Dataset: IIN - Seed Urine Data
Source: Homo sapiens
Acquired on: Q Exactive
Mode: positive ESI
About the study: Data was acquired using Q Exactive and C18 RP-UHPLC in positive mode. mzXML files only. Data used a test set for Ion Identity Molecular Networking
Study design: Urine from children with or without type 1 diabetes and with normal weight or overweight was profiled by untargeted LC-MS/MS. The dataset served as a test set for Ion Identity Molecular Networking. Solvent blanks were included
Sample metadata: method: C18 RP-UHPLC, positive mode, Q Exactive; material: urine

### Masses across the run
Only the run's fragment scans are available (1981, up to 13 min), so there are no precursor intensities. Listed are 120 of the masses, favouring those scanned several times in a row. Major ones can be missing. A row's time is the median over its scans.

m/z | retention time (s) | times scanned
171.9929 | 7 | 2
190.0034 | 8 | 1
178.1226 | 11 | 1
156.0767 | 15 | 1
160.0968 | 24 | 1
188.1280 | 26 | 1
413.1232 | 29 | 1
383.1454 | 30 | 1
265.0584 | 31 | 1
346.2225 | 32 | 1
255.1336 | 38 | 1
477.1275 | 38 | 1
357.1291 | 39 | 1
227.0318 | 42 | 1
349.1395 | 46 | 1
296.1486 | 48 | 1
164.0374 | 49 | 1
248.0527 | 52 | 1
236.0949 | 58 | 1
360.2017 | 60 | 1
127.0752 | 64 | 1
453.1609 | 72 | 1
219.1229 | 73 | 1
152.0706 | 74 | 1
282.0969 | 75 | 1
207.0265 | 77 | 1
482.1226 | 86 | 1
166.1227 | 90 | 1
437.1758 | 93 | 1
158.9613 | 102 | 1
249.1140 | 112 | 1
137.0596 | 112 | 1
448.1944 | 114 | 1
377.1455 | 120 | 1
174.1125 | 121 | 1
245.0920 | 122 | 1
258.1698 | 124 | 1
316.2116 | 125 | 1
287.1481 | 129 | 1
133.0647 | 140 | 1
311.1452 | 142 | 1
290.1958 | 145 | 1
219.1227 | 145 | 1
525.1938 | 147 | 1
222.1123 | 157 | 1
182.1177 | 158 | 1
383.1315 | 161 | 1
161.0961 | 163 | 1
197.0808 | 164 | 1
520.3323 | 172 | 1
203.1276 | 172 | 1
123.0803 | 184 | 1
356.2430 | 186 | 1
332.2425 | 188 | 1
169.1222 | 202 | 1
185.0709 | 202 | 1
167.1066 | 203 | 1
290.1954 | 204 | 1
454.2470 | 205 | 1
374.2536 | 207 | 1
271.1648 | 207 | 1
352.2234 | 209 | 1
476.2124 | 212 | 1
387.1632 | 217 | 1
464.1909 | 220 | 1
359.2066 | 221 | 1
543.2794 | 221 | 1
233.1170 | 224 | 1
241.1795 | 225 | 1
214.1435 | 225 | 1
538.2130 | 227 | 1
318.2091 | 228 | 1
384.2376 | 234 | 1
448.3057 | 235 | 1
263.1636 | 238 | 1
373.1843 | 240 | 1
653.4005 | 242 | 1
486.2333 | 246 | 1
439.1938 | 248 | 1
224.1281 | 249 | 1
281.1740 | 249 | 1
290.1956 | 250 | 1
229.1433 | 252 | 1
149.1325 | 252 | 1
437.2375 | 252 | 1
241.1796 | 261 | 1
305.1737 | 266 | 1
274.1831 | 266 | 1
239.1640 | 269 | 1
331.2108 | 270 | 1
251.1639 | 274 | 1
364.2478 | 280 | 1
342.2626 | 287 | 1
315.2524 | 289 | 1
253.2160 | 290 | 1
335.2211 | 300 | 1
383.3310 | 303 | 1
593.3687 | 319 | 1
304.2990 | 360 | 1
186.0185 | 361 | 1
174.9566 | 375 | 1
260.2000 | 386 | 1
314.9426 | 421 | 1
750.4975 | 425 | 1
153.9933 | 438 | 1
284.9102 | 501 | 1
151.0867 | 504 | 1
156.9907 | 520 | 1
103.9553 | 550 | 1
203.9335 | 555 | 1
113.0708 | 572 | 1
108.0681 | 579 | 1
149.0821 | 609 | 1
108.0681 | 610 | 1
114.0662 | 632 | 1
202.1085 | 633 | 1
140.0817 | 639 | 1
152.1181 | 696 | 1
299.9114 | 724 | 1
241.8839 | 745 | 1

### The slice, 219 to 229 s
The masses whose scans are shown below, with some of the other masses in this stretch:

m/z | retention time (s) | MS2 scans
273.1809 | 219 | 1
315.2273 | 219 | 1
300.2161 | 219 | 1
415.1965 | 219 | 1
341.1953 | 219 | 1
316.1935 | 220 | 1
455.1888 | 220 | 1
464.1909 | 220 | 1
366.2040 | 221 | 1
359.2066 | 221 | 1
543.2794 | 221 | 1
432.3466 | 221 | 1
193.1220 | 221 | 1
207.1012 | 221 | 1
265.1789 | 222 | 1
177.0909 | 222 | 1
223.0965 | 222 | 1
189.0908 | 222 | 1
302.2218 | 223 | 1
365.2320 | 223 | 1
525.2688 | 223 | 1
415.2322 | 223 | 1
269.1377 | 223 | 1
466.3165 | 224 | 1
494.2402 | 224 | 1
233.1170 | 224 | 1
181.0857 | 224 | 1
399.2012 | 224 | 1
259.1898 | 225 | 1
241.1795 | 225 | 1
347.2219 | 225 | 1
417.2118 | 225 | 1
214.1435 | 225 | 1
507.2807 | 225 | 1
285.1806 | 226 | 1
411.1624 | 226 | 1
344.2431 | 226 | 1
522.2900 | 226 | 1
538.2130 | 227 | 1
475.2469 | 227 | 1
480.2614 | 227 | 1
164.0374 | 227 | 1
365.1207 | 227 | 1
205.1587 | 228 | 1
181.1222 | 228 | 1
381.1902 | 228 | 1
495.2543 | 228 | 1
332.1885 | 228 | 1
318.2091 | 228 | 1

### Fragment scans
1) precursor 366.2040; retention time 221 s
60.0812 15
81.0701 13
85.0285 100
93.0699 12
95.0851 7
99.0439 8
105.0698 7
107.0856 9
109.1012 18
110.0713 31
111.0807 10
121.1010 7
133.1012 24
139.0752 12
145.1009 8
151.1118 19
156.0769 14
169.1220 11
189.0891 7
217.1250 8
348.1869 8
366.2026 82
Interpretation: Low-mass fragments fit 169.1220 C10H17O2+, 156.0769 C6H10N3O2+, 151.1118 C10H15O+, 145.1009 C11H13+, 133.1012 C10H13+, 121.1010 C9H13+, 111.0807 C7H11O+, 110.0713 C5H8N3+, 109.1012 C8H13+, 107.0856 C8H11+, 105.0698 C8H9+, 99.0439 C5H7O2+, 95.0851 C7H11+, 93.0699 C7H9+, 85.0285 C4H5O2+, 81.0701 C6H9+, 60.0812 C3H10N+.

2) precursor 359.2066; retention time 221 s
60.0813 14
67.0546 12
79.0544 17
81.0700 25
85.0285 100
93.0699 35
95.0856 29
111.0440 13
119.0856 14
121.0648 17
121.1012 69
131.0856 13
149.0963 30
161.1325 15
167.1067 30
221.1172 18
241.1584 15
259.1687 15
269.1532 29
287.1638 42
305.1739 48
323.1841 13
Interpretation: Ion C18H31O7+, likely [M+H]+ of C18H30O7; structure open. Confidence 0.80.
Assigned peaks:
- m/z 323.1841 C18H27O5+ loss of 2 H2O
- m/z 305.1739 C18H25O4+ loss of 3 H2O
- m/z 287.1638 C18H23O3+
- m/z 269.1532 C18H21O2+
- m/z 259.1687 C17H23O2+
- m/z 241.1584 C17H21O+
- m/z 167.1067 C10H15O2+
- m/z 161.1325 C12H17+
- m/z 149.0963 C10H13O+
- m/z 131.0856 C10H11+
- m/z 121.1012 C9H13+
- m/z 121.0648 C8H9O+
- m/z 119.0856 C9H11+
- m/z 111.0440 C6H7O2+
- m/z 95.0856 C7H11+
- m/z 93.0699 C7H9+
- m/z 85.0285 C4H5O2+
- m/z 81.0700 C6H9+
- m/z 79.0544 C6H7+
- m/z 67.0546 C5H7+

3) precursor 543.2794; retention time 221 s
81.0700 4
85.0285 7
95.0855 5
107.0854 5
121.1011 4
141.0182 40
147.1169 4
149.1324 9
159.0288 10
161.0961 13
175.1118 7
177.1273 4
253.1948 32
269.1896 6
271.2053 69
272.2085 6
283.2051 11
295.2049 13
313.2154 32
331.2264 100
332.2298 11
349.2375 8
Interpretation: Ion C27H43O11+, likely [M+H]+ of C27H42O11; structure open. Confidence 0.91. Likely class: Steroids and steroid derivatives.
Assigned peaks:
- m/z 349.2375 C21H33O4+
- m/z 331.2264 C21H31O3+
- m/z 313.2154 C21H29O2+
- m/z 295.2049 C21H27O+
- m/z 283.2051 C20H27O+
- m/z 271.2053 C19H27O+
- m/z 269.1896 C19H25O+
- m/z 253.1948 C19H25+
- m/z 177.1273 C12H17O+
- m/z 175.1118 C12H15O+
- m/z 161.0961 C11H13O+
- m/z 159.0288 C6H7O5+
- m/z 149.1324 C11H17+
- m/z 147.1169 C11H15+
- m/z 141.0182 C6H5O4+
- m/z 121.1011 C9H13+
- m/z 107.0854 C8H11+
- m/z 95.0855 C7H11+
- m/z 85.0285 C4H5O2+
- m/z 81.0700 C6H9+
Structure candidates for C27H42O11 [M+H]+, most likely first:
- CC12CCC(OC3OC(C(=O)O)C(O)C(O)C3O)CC1CCC1C2C(=O)CC2(C)C1CCC2(O)C(O)CO, p=0.23
- Cortolone-3-glucuronide, CC12CC(OC3OC(C(=O)O)C(O)C(O)C3O)CCC1CCC1C2C(=O)CC2(C)C1CCC2(O)C(O)CO, p=0.13
- CC12CCC(O)CC1CCC1C2C(O)CC2(C)C1CCC2(O)C(=O)COC1OC(C(=O)O)C(O)C(O)C1O, p=0.05
- other, p=0.59

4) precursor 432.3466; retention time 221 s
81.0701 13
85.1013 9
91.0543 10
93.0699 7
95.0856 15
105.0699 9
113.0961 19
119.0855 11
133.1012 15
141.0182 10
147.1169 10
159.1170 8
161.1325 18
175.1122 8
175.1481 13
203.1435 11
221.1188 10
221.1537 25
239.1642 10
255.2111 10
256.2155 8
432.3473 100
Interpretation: The ion is C27H46NO3+. Confidence 1.00.
Assigned peaks:
- m/z 432.3473 C27H46NO3+ (precursor)
- m/z 255.2111 C19H27+
- m/z 239.1642 C14H23O3+
- m/z 221.1537 C14H21O2+
- m/z 203.1435 C14H19O+
- m/z 175.1481 C13H19+
- m/z 175.1122 C12H15O+
- m/z 161.1325 C12H17+
- m/z 159.1170 C12H15+
- m/z 147.1169 C11H15+
- m/z 133.1012 C10H13+
- m/z 119.0855 C9H11+
- m/z 113.0961 C7H13O+
- m/z 105.0699 C8H9+
- m/z 95.0856 C7H11+
- m/z 93.0699 C7H9+
- m/z 91.0543 C7H7+
- m/z 85.1013 C6H13+
- m/z 81.0701 C6H9+

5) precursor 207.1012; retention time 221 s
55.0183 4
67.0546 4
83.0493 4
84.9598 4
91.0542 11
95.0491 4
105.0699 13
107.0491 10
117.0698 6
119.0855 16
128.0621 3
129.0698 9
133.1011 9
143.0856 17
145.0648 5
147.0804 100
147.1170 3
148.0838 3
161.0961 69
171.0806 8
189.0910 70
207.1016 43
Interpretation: The ion is C12H15O3+. Possibly formed in the source. Confidence 1.00.
Assigned peaks:
- m/z 207.1016 C12H15O3+ (precursor)
- m/z 189.0910 C12H13O2+ loss of H2O
- m/z 171.0806 C12H11O+ loss of 2 H2O
- m/z 161.0961 C11H13O+ loss of CH2O2
- m/z 147.0804 C10H11O+ loss of C2H4O2
- m/z 145.0648 C10H9O+ loss of C2H6O2
- m/z 143.0856 C11H11+ loss of CH2O2 + H2O
- m/z 133.1011 C10H13+ loss of C2H2O3
- m/z 129.0698 C10H9+ loss of C2H6O3
- m/z 119.0855 C9H11+ loss of C3H4O3
- m/z 117.0698 C9H9+ loss of C3H6O3
- m/z 107.0491 C7H7O+
- m/z 105.0699 C8H9+
- m/z 95.0491 C6H7O+
- m/z 91.0542 C7H7+
- m/z 83.0493 C5H7O+
- m/z 67.0546 C5H7+
- m/z 55.0183 C3H3O+

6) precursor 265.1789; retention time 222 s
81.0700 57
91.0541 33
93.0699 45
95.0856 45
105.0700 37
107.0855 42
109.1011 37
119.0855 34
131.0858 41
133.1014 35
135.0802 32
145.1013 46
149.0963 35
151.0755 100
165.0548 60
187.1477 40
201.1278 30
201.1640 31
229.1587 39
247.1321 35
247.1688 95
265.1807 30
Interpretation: The ion is C16H25O3+. Confidence 0.97.
Assigned peaks:
- m/z 265.1807 C16H25O3+ (precursor)
- m/z 247.1688 C16H23O2+ loss of H2O
- m/z 229.1587 C16H21O+ loss of 2 H2O
- m/z 201.1640 C15H21+ loss of CH2O2 + H2O
- m/z 201.1278 C14H17O+
- m/z 187.1477 C14H19+ loss of C2H6O3
- m/z 165.0548 C9H9O3+
- m/z 151.0755 C9H11O2+
- m/z 149.0963 C10H13O+
- m/z 145.1013 C11H13+
- m/z 135.0802 C9H11O+
- m/z 133.1014 C10H13+
- m/z 131.0858 C10H11+
- m/z 119.0855 C9H11+
- m/z 109.1011 C8H13+
- m/z 107.0855 C8H11+
- m/z 105.0700 C8H9+
- m/z 95.0856 C7H11+
- m/z 93.0699 C7H9+
- m/z 91.0541 C7H7+
- m/z 81.0700 C6H9+

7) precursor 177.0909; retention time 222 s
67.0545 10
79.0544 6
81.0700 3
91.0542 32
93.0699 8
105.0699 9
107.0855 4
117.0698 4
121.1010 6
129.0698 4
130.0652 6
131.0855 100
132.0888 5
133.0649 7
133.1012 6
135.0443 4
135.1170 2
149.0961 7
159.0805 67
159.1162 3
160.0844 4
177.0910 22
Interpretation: The ion is C11H13O2+. Confidence 1.00.
Assigned peaks:
- m/z 177.0910 C11H13O2+ (precursor)
- m/z 159.0805 C11H11O+ loss of H2O
- m/z 149.0961 C10H13O+ loss of CO
- m/z 133.1012 C10H13+ loss of CO2
- m/z 133.0649 C9H9O+ loss of C2H4O
- m/z 131.0855 C10H11+ loss of CH2O2
- m/z 121.1010 C9H13+ loss of C2O2
- m/z 117.0698 C9H9+ loss of C2H4O2
- m/z 105.0699 C8H9+ loss of C3H4O2
- m/z 93.0699 C7H9+ loss of C4H4O2
- m/z 91.0542 C7H7+ loss of C4H6O2
- m/z 79.0544 C6H7+ loss of C5H6O2
- m/z 67.0545 C5H7+

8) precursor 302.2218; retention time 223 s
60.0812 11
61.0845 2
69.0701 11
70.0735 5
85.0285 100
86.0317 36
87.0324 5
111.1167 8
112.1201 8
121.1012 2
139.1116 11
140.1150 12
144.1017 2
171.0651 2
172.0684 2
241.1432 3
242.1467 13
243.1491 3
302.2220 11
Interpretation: Low-mass fragments fit 139.1116 C9H15O+, 111.1167 C8H15+, 85.0285 C4H5O2+, 69.0701 C5H9+, 60.0812 C3H10N+.

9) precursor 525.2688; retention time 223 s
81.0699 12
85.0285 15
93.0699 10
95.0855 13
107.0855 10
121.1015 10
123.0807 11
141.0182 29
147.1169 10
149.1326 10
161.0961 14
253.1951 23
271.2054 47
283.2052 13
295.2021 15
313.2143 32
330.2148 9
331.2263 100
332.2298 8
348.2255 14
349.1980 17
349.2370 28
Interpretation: Appears at about the same time as scan 3, and together they fit one molecule, C27H42O11, as [M+H]+ there and [M+H-H2O]+ here. The ion is then C27H41O10+.
Assigned peaks:
- m/z 349.2370 C21H33O4+
- m/z 331.2263 C21H31O3+
- m/z 283.2052 C20H27O+
- m/z 271.2054 C19H27O+
- m/z 253.1951 C19H25+
- m/z 161.0961 C11H13O+
- m/z 149.1326 C11H17+
- m/z 147.1169 C11H15+
- m/z 141.0182 C6H5O4+
- m/z 123.0807 C8H11O+
- m/z 121.1015 C9H13+
- m/z 107.0855 C8H11+
- m/z 95.0855 C7H11+
- m/z 93.0699 C7H9+
- m/z 85.0285 C4H5O2+
- m/z 81.0699 C6H9+
Structure candidates, most likely first:
- CC12CC(=O)C3C(CCC4CC(OC5OC(C(=O)O)C(O)C(O)C5O)CCC43C)C1CCC2C(=O)CO as [M+H]+, p=0.17
- Cortolone-3-glucuronide, CC12CC(OC3OC(C(=O)O)C(O)C(O)C3O)CCC1CCC1C2C(=O)CC2(C)C1CCC2(O)C(O)CO as [M+H-H2O]+, p=0.11
- CC12CC(=O)C3C(CCC4CC(O)CCC43C)C1CCC2C(=O)COC1OC(C(=O)O)C(O)C(O)C1O as [M+H]+, p=0.10
- other, p=0.62

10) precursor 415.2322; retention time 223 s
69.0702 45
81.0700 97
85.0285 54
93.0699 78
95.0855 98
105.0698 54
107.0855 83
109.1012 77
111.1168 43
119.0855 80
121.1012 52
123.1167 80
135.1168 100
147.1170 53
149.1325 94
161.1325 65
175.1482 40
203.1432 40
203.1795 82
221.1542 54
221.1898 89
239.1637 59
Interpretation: The ion is C21H35O8+. Confidence 0.99.
Assigned peaks:
- m/z 239.1637 C14H23O3+
- m/z 221.1898 C15H25O+
- m/z 221.1542 C14H21O2+
- m/z 203.1795 C15H23+
- m/z 203.1432 C14H19O+
- m/z 175.1482 C13H19+
- m/z 161.1325 C12H17+
- m/z 149.1325 C11H17+
- m/z 147.1170 C11H15+
- m/z 135.1168 C10H15+
- m/z 123.1167 C9H15+
- m/z 121.1012 C9H13+
- m/z 119.0855 C9H11+
- m/z 111.1168 C8H15+
- m/z 109.1012 C8H13+
- m/z 107.0855 C8H11+
- m/z 105.0698 C8H9+
- m/z 95.0855 C7H11+
- m/z 93.0699 C7H9+
- m/z 85.0285 C4H5O2+
- m/z 81.0700 C6H9+
- m/z 69.0702 C5H9+

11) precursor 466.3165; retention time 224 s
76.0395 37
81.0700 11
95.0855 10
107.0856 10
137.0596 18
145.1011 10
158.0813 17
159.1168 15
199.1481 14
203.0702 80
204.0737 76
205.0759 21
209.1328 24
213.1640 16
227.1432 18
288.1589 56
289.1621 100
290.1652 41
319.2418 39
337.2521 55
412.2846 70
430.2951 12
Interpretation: Ion formula probably C26H44NO6+. This scan alone may not settle the call. Confidence 0.84.
Assigned peaks:
- m/z 430.2951 C26H40NO4+ loss of 2 H2O
- m/z 412.2846 C26H38NO3+ loss of 3 H2O
- m/z 337.2521 C24H33O+
- m/z 319.2418 C24H31+
- m/z 227.1432 C16H19O+
- m/z 213.1640 C16H21+
- m/z 209.1328 C16H17+
- m/z 203.0702 C12H11O3+
- m/z 199.1481 C15H19+
- m/z 159.1168 C12H15+
- m/z 158.0813 C7H12NO3+
- m/z 145.1011 C11H13+
- m/z 137.0596 C8H9O2+
- m/z 107.0856 C8H11+
- m/z 95.0855 C7H11+
- m/z 81.0700 C6H9+
- m/z 76.0395 C2H6NO2+

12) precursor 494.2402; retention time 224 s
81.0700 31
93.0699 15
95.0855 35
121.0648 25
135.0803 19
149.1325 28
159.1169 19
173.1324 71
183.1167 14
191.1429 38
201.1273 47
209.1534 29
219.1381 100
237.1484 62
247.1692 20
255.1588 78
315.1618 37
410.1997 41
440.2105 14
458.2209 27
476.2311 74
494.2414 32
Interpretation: Candidate ion formulas, none certain: C22H40NO9S+ 0.11. Neutral losses: H2O to 476.2311. Low-mass fragments fit 173.1324 C13H17+, 159.1169 C12H15+, 149.1325 C11H17+, 135.0803 C9H11O+, 121.0648 C8H9O+, 95.0855 C7H11+, 93.0699 C7H9+, 81.0700 C6H9+.

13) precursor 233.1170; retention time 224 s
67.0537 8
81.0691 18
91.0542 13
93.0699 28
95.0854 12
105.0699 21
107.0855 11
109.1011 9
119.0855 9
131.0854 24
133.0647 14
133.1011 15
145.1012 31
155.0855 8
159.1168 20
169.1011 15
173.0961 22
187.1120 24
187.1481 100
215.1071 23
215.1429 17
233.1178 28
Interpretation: The ion is C14H17O3+. Confidence 0.99.
Assigned peaks:
- m/z 233.1178 C14H17O3+ (precursor)
- m/z 215.1071 C14H15O2+ loss of H2O
- m/z 187.1120 C13H15O+ loss of CH2O2
- m/z 173.0961 C12H13O+ loss of C2H4O2
- m/z 169.1011 C13H13+ loss of CH2O2 + H2O
- m/z 159.1168 C12H15+ loss of C2H2O3
- m/z 155.0855 C12H11+ loss of C2H6O3
- m/z 145.1012 C11H13+ loss of C3H4O3
- m/z 133.1011 C10H13+
- m/z 133.0647 C9H9O+
- m/z 131.0854 C10H11+
- m/z 119.0855 C9H11+
- m/z 109.1011 C8H13+
- m/z 107.0855 C8H11+
- m/z 105.0699 C8H9+
- m/z 95.0854 C7H11+
- m/z 93.0699 C7H9+
- m/z 91.0542 C7H7+
- m/z 81.0691 C6H9+
- m/z 67.0537 C5H7+

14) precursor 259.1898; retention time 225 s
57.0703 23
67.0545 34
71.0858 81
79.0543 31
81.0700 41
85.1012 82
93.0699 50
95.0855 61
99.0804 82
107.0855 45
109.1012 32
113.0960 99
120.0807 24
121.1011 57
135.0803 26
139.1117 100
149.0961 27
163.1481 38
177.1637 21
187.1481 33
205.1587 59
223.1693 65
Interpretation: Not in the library, but it fragments like FA 18:1;O2 offset by -56.0626 = -C4H8. That gives C14H26O4 ([M+H]+). Treat the relationship as a lead only.
Assigned peaks:
- m/z 223.1693 C14H23O2+ loss of 2 H2O
- m/z 205.1587 C14H21O+ loss of 3 H2O
- m/z 187.1481 C14H19+
- m/z 163.1481 C12H19+
- m/z 121.1011 C9H13+
- m/z 113.0960 C7H13O+
- m/z 109.1012 C8H13+
- m/z 107.0855 C8H11+
- m/z 99.0804 C6H11O+
- m/z 95.0855 C7H11+
- m/z 93.0699 C7H9+
- m/z 85.1012 C6H13+
- m/z 81.0700 C6H9+
- m/z 79.0543 C6H7+
- m/z 71.0858 C5H11+
- m/z 67.0545 C5H7+
- m/z 57.0703 C4H9+

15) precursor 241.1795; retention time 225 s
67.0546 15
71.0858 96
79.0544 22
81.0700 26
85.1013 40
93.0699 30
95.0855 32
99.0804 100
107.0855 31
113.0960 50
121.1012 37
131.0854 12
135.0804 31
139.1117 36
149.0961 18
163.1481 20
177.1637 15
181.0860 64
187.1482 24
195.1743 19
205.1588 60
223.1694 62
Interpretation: Elutes with scan 14, and together they fit one molecule, C14H26O4, as [M+H]+ there and [M+H-H2O]+ here. Without that clue: Tentatively the lipid FA 14:2;O (C14H24O3, [M+H]+). Confidence 0.57.
Assigned peaks:
- m/z 223.1694 C14H23O2+ loss of H2O
- m/z 205.1588 C14H21O+ loss of 2 H2O
- m/z 195.1743 C13H23O+ loss of CH2O2
- m/z 187.1482 C14H19+ loss of 3 H2O
- m/z 177.1637 C13H21+ loss of CH2O2 + H2O
- m/z 163.1481 C12H19+ loss of C2H6O3
- m/z 139.1117 C9H15O+
- m/z 131.0854 C10H11+
- m/z 121.1012 C9H13+
- m/z 113.0960 C7H13O+
- m/z 107.0855 C8H11+
- m/z 99.0804 C6H11O+
- m/z 95.0855 C7H11+
- m/z 93.0699 C7H9+
- m/z 85.1013 C6H13+
- m/z 81.0700 C6H9+
- m/z 79.0544 C6H7+
- m/z 71.0858 C5H11+
- m/z 67.0546 C5H7+

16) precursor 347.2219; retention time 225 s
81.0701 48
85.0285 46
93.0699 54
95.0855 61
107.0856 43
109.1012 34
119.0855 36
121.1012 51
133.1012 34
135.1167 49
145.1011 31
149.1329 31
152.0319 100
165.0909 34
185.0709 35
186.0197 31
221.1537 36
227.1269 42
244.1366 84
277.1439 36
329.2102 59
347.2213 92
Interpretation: Ion formula probably C21H31O4+. Confidence 0.83.
Assigned peaks:
- m/z 347.2213 C21H31O4+ (precursor)
- m/z 329.2102 C21H29O3+ loss of H2O
- m/z 277.1439 C16H21O4+ loss of C5H10
- m/z 227.1269 C12H19O4+
- m/z 221.1537 C14H21O2+
- m/z 165.0909 C10H13O2+
- m/z 149.1329 C11H17+
- m/z 145.1011 C11H13+
- m/z 135.1167 C10H15+
- m/z 133.1012 C10H13+
- m/z 121.1012 C9H13+
- m/z 119.0855 C9H11+
- m/z 109.1012 C8H13+
- m/z 107.0856 C8H11+
- m/z 95.0855 C7H11+
- m/z 93.0699 C7H9+
- m/z 85.0285 C4H5O2+
- m/z 81.0701 C6H9+

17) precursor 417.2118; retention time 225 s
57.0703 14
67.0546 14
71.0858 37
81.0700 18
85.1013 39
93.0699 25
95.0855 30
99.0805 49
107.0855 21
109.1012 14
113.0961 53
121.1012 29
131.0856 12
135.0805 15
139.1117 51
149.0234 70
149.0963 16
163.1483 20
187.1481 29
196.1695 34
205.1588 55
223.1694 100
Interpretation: Ion C20H33O9+, likely [M+H]+ of C20H32O9; structure open. Confidence 0.79.
Assigned peaks:
- m/z 223.1694 C14H23O2+
- m/z 205.1588 C14H21O+
- m/z 187.1481 C14H19+
- m/z 163.1483 C12H19+
- m/z 149.0963 C10H13O+
- m/z 149.0234 C8H5O3+
- m/z 139.1117 C9H15O+
- m/z 135.0805 C9H11O+
- m/z 131.0856 C10H11+
- m/z 121.1012 C9H13+
- m/z 113.0961 C7H13O+
- m/z 109.1012 C8H13+
- m/z 107.0855 C8H11+
- m/z 99.0805 C6H11O+
- m/z 95.0855 C7H11+
- m/z 93.0699 C7H9+
- m/z 85.1013 C6H13+
- m/z 81.0700 C6H9+
- m/z 71.0858 C5H11+
- m/z 67.0546 C5H7+
- m/z 57.0703 C4H9+

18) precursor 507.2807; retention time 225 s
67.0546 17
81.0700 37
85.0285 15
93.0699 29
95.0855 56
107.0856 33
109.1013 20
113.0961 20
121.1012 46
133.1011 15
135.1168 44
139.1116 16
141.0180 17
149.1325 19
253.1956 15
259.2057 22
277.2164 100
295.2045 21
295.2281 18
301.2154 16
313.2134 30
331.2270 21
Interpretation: Ion C24H43O11+, likely [M+H]+ of C24H42O11; structure open. Confidence 0.81.
Assigned peaks:
- m/z 331.2270 C21H31O3+
- m/z 295.2045 C21H27O+
- m/z 277.2164 C18H29O2+
- m/z 259.2057 C18H27O+
- m/z 253.1956 C19H25+
- m/z 149.1325 C11H17+
- m/z 141.0180 C6H5O4+
- m/z 139.1116 C9H15O+
- m/z 135.1168 C10H15+
- m/z 133.1011 C10H13+
- m/z 121.1012 C9H13+
- m/z 113.0961 C7H13O+
- m/z 109.1013 C8H13+
- m/z 107.0856 C8H11+
- m/z 95.0855 C7H11+
- m/z 93.0699 C7H9+
- m/z 85.0285 C4H5O2+
- m/z 81.0700 C6H9+
- m/z 67.0546 C5H7+

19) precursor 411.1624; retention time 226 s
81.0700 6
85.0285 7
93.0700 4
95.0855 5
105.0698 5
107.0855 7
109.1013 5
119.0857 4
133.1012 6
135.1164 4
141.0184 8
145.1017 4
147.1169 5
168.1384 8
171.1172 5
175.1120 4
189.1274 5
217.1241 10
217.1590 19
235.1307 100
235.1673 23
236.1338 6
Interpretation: Ion C18H28NaO9+, likely [M+Na]+ of C18H28O9; structure open. Confidence 0.89.
Assigned peaks:
- m/z 235.1673 C13H24NaO2+
- m/z 235.1307 C12H20NaO3+
- m/z 217.1590 C15H21O+
- m/z 189.1274 C13H17O+
- m/z 175.1120 C12H15O+
- m/z 171.1172 C13H15+
- m/z 147.1169 C11H15+
- m/z 145.1017 C11H13+
- m/z 141.0184 C6H5O4+
- m/z 135.1164 C10H15+
- m/z 133.1012 C10H13+
- m/z 119.0857 C9H11+
- m/z 109.1013 C8H13+
- m/z 107.0855 C8H11+
- m/z 105.0698 C8H9+
- m/z 95.0855 C7H11+
- m/z 93.0700 C7H9+
- m/z 85.0285 C4H5O2+
- m/z 81.0700 C6H9+

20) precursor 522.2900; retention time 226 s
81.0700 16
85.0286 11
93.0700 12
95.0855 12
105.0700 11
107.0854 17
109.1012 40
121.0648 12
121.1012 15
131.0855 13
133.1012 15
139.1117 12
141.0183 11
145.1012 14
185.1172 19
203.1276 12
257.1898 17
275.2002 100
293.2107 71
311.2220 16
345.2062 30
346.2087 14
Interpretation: Ion C24H44NO11+, likely [M+NH4]+ of C24H40O11; structure open. Confidence 0.97. Likely class: Fatty Acyls.
Assigned peaks:
- m/z 345.2062 C21H29O4+
- m/z 311.2220 C18H31O4+
- m/z 293.2107 C18H29O3+
- m/z 275.2002 C18H27O2+
- m/z 257.1898 C18H25O+
- m/z 203.1276 C10H19O4+
- m/z 185.1172 C10H17O3+
- m/z 145.1012 C11H13+
- m/z 141.0183 C6H5O4+
- m/z 139.1117 C9H15O+
- m/z 133.1012 C10H13+
- m/z 131.0855 C10H11+
- m/z 121.1012 C9H13+
- m/z 121.0648 C8H9O+
- m/z 109.1012 C8H13+
- m/z 107.0854 C8H11+
- m/z 105.0700 C8H9+
- m/z 95.0855 C7H11+
- m/z 93.0700 C7H9+
- m/z 85.0286 C4H5O2+
- m/z 81.0700 C6H9+

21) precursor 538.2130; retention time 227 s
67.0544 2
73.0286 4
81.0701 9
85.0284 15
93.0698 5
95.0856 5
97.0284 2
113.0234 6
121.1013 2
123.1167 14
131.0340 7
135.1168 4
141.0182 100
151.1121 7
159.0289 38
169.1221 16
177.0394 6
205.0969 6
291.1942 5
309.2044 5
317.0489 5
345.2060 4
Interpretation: Ion C22H36NO14+, likely [M+NH4]+ of C22H32O14; structure open. Confidence 0.97.
Assigned peaks:
- m/z 345.2060 C21H29O4+
- m/z 177.0394 C6H9O6+
- m/z 169.1221 C10H17O2+
- m/z 159.0289 C6H7O5+
- m/z 151.1121 C10H15O+
- m/z 141.0182 C6H5O4+
- m/z 131.0340 C5H7O4+
- m/z 123.1167 C9H15+
- m/z 113.0234 C5H5O3+
- m/z 95.0856 C7H11+
- m/z 93.0698 C7H9+
- m/z 85.0284 C4H5O2+
- m/z 81.0701 C6H9+
- m/z 73.0286 C3H5O2+

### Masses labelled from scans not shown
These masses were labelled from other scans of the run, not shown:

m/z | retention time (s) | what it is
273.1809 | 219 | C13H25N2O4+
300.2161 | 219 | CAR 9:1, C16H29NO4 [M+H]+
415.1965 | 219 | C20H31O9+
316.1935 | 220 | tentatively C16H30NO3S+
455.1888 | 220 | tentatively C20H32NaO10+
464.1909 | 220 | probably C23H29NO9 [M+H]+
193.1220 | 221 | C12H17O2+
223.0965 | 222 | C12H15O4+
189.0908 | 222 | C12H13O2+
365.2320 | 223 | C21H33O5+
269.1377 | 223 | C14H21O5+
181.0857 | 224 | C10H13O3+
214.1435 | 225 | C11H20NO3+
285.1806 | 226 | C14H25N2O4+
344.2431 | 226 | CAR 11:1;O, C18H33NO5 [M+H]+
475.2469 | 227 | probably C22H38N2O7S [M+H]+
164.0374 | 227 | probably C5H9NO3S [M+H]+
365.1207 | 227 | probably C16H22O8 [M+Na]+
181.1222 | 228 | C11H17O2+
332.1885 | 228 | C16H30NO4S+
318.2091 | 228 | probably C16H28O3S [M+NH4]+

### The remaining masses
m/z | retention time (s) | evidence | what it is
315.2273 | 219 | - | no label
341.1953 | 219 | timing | probably [M+H-H2O]+ of the molecule that gives 359.2066 (C18H30O7)
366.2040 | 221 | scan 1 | no label
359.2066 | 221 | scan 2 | probably C18H30O7 [M+H]+
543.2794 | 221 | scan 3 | probably C27H42O11 [M+H]+
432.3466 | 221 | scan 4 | C27H46NO3+
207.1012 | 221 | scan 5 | C12H15O3+
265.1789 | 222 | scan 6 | C16H25O3+
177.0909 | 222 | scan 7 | C11H13O2+
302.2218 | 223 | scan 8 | no label
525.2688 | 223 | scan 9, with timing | probably [M+H-H2O]+ of the molecule that gives 543.2794 (C27H42O11)
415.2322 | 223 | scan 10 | C21H35O8+
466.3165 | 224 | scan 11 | tentatively C26H44NO6+
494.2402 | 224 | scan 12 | no label
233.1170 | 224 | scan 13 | C14H17O3+
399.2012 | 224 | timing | probably [M+H-H2O]+ of the molecule that gives 417.2118 (C20H32O9)
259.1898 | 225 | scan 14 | probably C14H26O4 [M+H]+
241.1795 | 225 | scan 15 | tentatively FA 14:2;O, C14H24O3 [M+H]+
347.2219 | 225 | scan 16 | tentatively C21H31O4+
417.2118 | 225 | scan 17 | probably C20H32O9 [M+H]+
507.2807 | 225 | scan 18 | probably C24H42O11 [M+H]+
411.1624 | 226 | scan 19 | probably C18H28O9 [M+Na]+
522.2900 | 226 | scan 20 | probably C24H40O11 [M+NH4]+
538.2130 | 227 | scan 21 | probably C22H32O14 [M+NH4]+
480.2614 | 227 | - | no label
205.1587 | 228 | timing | probably [M+H-2H2O]+ of the molecule that gives 241.1795 (tentatively FA 14:2;O)
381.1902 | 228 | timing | probably [M+H-2H2O]+ of the molecule that gives 417.2118 (C20H32O9)
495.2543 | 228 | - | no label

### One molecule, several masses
- At 221 s, 2 masses probably come from one molecule, C18H30O7: 359.2066 [M+H]+ and 341.1953 [M+H-H2O]+.
- At 221 s, 2 masses probably come from one molecule, C27H42O11: 543.2794 [M+H]+ and 525.2688 [M+H-H2O]+.
- At 225 s, 2 masses probably come from one molecule, tentatively FA 14:2;O (C14H24O3): 241.1795 [M+H]+ and 205.1587 [M+H-2H2O]+.
- At 225 s, 3 masses probably come from one molecule, C20H32O9: 417.2118 [M+H]+, 399.2012 [M+H-H2O]+ and 381.1902 [M+H-2H2O]+.